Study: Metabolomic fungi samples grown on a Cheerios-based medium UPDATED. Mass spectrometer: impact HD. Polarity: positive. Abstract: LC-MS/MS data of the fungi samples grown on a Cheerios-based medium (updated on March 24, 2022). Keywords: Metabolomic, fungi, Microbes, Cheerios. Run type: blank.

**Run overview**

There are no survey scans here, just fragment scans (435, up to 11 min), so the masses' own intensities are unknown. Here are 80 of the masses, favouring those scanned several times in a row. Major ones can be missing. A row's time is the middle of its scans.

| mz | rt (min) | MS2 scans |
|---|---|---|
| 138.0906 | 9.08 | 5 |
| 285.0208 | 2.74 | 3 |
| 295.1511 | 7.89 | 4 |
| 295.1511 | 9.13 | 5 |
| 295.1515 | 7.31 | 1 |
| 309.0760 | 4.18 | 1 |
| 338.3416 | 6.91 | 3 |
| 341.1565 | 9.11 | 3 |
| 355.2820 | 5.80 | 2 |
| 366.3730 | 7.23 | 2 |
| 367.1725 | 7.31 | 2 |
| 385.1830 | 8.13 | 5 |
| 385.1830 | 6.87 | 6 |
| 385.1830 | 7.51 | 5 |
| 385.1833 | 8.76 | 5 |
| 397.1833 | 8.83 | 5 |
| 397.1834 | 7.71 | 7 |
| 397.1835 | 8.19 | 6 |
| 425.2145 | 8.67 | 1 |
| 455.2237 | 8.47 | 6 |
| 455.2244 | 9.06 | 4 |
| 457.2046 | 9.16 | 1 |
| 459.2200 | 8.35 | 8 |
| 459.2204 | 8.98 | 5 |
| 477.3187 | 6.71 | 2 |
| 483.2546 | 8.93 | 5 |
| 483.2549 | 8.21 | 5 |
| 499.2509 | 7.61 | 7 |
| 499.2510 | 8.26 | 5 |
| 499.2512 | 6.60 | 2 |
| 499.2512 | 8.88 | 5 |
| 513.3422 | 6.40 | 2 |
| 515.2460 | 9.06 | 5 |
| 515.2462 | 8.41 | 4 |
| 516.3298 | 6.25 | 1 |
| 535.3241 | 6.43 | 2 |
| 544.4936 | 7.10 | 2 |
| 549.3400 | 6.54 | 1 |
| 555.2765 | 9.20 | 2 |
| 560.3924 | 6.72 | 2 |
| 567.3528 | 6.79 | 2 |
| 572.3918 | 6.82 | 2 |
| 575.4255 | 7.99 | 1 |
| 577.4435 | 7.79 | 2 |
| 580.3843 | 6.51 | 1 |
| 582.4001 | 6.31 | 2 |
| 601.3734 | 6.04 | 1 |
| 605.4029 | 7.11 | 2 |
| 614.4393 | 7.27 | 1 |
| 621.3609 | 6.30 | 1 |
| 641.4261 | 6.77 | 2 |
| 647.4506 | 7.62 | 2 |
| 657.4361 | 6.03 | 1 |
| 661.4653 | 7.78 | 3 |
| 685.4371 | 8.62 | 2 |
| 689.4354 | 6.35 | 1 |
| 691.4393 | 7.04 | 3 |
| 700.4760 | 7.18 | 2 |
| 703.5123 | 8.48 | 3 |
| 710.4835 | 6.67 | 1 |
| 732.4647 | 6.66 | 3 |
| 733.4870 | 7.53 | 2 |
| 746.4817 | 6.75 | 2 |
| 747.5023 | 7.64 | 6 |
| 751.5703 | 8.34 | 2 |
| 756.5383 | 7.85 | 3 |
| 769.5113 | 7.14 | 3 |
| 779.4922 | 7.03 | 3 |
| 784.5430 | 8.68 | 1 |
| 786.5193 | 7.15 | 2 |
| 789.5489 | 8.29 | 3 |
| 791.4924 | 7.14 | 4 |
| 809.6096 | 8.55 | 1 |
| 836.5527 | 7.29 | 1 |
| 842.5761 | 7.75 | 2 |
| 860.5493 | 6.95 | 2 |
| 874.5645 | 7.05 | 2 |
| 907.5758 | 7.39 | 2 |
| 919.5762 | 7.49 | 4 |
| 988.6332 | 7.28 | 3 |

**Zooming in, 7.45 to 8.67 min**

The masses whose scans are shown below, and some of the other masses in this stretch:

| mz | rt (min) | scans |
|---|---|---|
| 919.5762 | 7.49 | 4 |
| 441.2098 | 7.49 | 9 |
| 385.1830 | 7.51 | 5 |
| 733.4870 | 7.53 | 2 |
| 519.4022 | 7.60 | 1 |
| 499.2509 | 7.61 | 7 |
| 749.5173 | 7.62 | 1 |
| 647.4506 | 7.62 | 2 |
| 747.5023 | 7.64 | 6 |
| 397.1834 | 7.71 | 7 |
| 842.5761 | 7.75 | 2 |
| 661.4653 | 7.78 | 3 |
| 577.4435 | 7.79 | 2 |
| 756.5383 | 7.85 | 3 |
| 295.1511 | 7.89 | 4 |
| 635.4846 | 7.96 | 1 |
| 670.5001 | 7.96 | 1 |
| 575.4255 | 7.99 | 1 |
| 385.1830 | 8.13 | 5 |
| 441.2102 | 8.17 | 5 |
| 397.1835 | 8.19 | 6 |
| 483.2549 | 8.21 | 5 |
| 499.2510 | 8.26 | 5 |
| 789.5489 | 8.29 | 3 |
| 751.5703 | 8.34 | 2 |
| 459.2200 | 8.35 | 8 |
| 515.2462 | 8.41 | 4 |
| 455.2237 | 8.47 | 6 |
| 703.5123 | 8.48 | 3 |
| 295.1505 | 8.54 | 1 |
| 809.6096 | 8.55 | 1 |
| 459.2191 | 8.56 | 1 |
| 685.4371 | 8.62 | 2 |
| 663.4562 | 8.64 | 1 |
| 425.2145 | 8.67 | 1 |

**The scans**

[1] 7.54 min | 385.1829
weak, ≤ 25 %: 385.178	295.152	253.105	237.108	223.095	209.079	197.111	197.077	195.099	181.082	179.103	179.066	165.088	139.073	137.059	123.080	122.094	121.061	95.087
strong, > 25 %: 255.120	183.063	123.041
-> Ion formula probably C17H30NaO8+.
Fragment ions: 139.073: C6H12NaO2+; 165.088: C8H14NaO2+; 179.103: C9H16NaO2+; 223.095: C10H16NaO4+; 253.105: C11H18NaO5+

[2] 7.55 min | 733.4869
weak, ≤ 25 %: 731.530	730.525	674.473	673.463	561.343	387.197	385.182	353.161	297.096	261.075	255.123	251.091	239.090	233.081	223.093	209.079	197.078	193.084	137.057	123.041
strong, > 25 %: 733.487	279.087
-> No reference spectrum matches. No confident formula. Neutral losses: C2H4O2 to 673.463.

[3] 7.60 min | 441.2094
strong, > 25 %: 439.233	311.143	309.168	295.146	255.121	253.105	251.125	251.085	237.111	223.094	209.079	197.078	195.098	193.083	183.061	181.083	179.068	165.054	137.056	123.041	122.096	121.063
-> Likely formula C20H34O9 ([M+Na]+, ion C20H34NaO9+). This scan alone may not settle the call.
Fragment ions: 121.063: C6H10NaO+; 165.054: C9H9O3+; 179.068: C8H12NaO3+; 183.061: C7H12NaO4+; 223.094: C10H16NaO4+; 251.125: C12H20NaO4+; 309.168: C15H26NaO5+

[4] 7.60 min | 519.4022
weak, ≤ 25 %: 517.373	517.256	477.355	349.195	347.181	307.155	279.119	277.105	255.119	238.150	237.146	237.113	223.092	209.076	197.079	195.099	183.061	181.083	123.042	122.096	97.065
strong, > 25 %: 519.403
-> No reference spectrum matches. No confident formula. Neutral losses: C3H6 to 477.355. Fragments with one fitting formula: 122.096 C8H12N+.

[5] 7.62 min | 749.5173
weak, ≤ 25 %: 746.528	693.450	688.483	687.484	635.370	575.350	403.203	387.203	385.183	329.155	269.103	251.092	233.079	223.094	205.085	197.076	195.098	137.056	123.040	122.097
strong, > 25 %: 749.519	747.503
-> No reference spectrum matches. Candidate ion formulas, none certain: C41H74NaO10+ 0.10.

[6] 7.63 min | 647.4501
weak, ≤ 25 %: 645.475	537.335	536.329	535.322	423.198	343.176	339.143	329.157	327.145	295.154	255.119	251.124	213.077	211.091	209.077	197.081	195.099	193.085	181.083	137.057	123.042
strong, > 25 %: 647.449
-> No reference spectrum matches. Candidate ion formulas, none certain: C36H64NaO8+ 0.20.

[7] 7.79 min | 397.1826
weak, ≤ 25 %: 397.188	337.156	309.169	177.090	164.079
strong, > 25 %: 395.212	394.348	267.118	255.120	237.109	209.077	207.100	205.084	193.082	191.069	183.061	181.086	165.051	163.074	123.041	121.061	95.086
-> Likely formula C18H30O8 ([M+Na]+, ion C18H30NaO8+). This scan alone may not settle the call.
Fragment ions: 95.086: C7H11+; 121.061: C6H10NaO+; 163.074: C10H11O2+; 165.051: C7H10NaO3+; 177.090: C11H13O2+; 183.061: C7H12NaO4+; 191.069: C11H11O3+; 205.084: C10H14NaO3+; 267.118: C12H20NaO5+; 309.169: C17H25O5+

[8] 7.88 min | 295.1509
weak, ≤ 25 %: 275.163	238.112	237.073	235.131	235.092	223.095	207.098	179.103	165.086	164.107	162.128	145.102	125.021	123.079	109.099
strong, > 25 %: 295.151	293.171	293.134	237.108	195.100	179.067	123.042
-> Ion formula probably C14H24NaO5+.
Possible structures for C14H24O5 [M+Na]+ (probability): 1,2-bis[(4S)-2,2-dimethyl-1,3-dioxolan-4-yl]but-3-en-2-ol, C=CC(O)(CC1COC(C)(C)O1)C1COC(C)(C)O1 (15%); not listed (85%)
Fragment ions: 125.021: C4H6NaO3+; 145.102: C11H13+; 179.067: C8H12NaO3+; 179.103: C9H16NaO2+; 207.098: C10H16NaO3+ loss of C4H8O2; 235.092: C11H16NaO4+ loss of C3H8O; 235.131: C12H20NaO3+ loss of C2H4O2; 237.073: C10H14NaO5+ loss of C4H10; 295.151: C14H24NaO5+ precursor

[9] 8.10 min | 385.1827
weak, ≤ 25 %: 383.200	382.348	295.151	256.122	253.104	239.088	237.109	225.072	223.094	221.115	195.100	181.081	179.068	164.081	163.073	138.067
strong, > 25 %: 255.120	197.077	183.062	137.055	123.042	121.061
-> Ion formula probably C17H30NaO8+.
Fragment ions: 121.061: C6H10NaO+; 138.067: C8H10O2+•; 163.073: C8H12NaO2+; 179.068: C8H12NaO3+; 183.062: C7H12NaO4+; 221.115: C11H18NaO3+; 223.094: C10H16NaO4+; 225.072: C9H14NaO5+; 239.088: C10H16NaO5+; 253.104: C11H18NaO5+

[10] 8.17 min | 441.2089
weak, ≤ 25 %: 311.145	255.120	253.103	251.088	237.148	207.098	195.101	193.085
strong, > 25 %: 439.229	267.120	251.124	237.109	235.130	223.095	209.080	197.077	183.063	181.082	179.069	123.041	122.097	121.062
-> Likely formula C20H34O9 ([M+Na]+, ion C20H34NaO9+). This scan alone may not settle the call.
Fragment ions: 121.062: C6H10NaO+; 183.063: C7H12NaO4+; 207.098: C10H16NaO3+; 223.095: C12H15O4+; 235.130: C12H20NaO3+; 237.148: C14H21O3+; 251.088: C11H16NaO5+; 251.124: C12H20NaO4+; 253.103: C11H18NaO5+; 267.120: C12H20NaO5+; 311.145: C14H24NaO6+

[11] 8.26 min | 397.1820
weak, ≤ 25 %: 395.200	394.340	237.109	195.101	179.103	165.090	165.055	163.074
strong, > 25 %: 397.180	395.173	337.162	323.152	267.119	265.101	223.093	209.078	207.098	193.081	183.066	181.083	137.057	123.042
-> Likely formula C18H30O8 ([M+Na]+, ion C18H30NaO8+). This scan alone may not settle the call.
Fragment ions: 163.074: C8H12NaO2+; 165.055: C9H9O3+; 165.090: C10H13O2+; 179.103: C9H16NaO2+; 183.066: C9H11O4+; 207.098: C10H16NaO3+; 223.093: C10H16NaO4+; 267.119: C12H20NaO5+; 337.162: C16H26NaO6+ loss of C2H4O2

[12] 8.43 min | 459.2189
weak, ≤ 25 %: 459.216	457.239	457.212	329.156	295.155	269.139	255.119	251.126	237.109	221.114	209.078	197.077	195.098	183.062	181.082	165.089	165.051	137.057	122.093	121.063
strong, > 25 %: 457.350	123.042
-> Reads as magnesium adduct ion (MgC16H38N3O8Cl+).

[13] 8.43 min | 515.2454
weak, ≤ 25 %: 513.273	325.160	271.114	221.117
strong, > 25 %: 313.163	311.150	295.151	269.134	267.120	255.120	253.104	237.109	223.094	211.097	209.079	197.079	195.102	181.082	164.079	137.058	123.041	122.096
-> Ion formula probably C23H40NaO11+. This scan alone may not settle the call.
Fragment ions: 211.097: C11H15O4+; 221.117: C13H17O3+; 223.094: C10H16NaO4+; 253.104: C11H18NaO5+; 269.134: C12H22NaO5+; 271.114: C11H20NaO6+; 295.151: C14H24NaO5+; 311.150: C16H23O6+; 325.160: C15H26NaO6+

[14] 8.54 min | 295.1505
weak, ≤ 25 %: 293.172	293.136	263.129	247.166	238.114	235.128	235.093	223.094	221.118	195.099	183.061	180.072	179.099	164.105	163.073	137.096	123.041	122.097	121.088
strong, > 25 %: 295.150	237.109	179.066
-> Ion formula probably C14H24NaO5+.
Possible structures for C14H24O5 [M+Na]+ (probability): 1,2-bis[(4S)-2,2-dimethyl-1,3-dioxolan-4-yl]but-3-en-2-ol, C=CC(O)(CC1COC(C)(C)O1)C1COC(C)(C)O1 (16%); not listed (84%)
Fragment ions: 137.096: C9H13O+; 163.073: C8H12NaO2+; 179.066: C8H12NaO3+; 221.118: C13H17O3+; 223.094: C10H16NaO4+ loss of C4H8O; 235.093: C11H16NaO4+ loss of C3H8O; 235.128: C12H20NaO3+ loss of C2H4O2; 295.150: C14H24NaO5+ precursor

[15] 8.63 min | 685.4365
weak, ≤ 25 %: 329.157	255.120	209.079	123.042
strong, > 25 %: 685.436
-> Ion formula C42H63NaO4P+; adduct and structure open. Another ion of the same compound would help confirm this.

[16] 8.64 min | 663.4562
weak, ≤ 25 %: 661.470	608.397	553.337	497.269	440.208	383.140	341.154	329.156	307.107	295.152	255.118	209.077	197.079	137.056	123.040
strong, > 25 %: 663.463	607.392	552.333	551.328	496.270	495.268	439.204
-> C42H63O4P, [M+H]+: Tris(2,4-di-tert-butylphenyl)phosphate or an isomer (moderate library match). CC(C)(C)c1ccc(OP(=O)(Oc2ccc(C(C)(C)C)cc2C(C)(C)C)Oc2ccc(C(C)(C)C)cc2C(C)(C)C)c(C(C)(C)C)c1.
Fragment ions: 383.140: C22H24O4P+; 439.204: C26H32O4P+; 495.268: C30H40O4P+; 551.328: C34H48O4P+; 607.392: C38H56O4P+ loss of C4H8; 608.397: C38H57O4P+•

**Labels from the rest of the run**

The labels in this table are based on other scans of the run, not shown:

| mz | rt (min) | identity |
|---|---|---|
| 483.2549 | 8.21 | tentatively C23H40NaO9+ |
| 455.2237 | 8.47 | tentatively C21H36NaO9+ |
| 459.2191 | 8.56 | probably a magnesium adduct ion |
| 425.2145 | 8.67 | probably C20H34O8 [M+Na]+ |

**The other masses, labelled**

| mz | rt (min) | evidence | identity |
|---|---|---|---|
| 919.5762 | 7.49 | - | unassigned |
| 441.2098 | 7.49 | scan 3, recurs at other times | probably C20H34O9 [M+Na]+ (perhaps background, or a peak's tail) |
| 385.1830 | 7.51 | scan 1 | tentatively C17H30NaO8+ |
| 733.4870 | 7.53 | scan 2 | unassigned |
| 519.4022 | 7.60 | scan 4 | unassigned |
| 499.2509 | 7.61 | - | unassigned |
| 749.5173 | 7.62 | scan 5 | unassigned |
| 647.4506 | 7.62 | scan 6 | unassigned |
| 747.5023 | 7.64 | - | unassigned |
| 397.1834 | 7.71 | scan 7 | probably C18H30O8 [M+Na]+ |
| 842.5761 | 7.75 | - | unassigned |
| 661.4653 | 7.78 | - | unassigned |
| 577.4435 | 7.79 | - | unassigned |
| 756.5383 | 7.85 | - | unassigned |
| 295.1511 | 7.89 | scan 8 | tentatively C14H24NaO5+ |
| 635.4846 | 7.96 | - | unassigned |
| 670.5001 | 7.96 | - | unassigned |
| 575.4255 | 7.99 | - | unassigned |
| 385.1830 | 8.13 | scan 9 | tentatively C17H30NaO8+ |
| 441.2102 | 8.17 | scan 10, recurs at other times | probably C20H34O9 [M+Na]+ (perhaps background, or a peak's tail) |
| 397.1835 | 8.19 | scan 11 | probably C18H30O8 [M+Na]+ |
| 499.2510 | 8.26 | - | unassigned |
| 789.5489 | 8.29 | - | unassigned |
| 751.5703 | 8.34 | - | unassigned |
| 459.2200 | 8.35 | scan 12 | probably a magnesium adduct ion |
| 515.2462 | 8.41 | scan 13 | tentatively C23H40NaO11+ |
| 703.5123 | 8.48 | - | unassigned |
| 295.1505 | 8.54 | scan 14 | tentatively C14H24NaO5+ |
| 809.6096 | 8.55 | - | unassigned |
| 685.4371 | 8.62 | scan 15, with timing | probably [M+Na]+ of the molecule that gives 663.4562 (tentatively Tris(2,4-di-tert-butylphenyl)phosphate or an isomer), usually a lab contaminant |
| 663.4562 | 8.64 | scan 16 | tentatively Tris(2,4-di-tert-butylphenyl)phosphate or an isomer, C42H63O4P [M+H]+, usually a lab contaminant |

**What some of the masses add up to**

- At 8.64 min, 2 masses probably come from one molecule, tentatively Tris(2,4-di-tert-butylphenyl)phosphate or an isomer (C42H63O4P), usually a lab contaminant: 663.4562 [M+H]+ and 685.4371 [M+Na]+.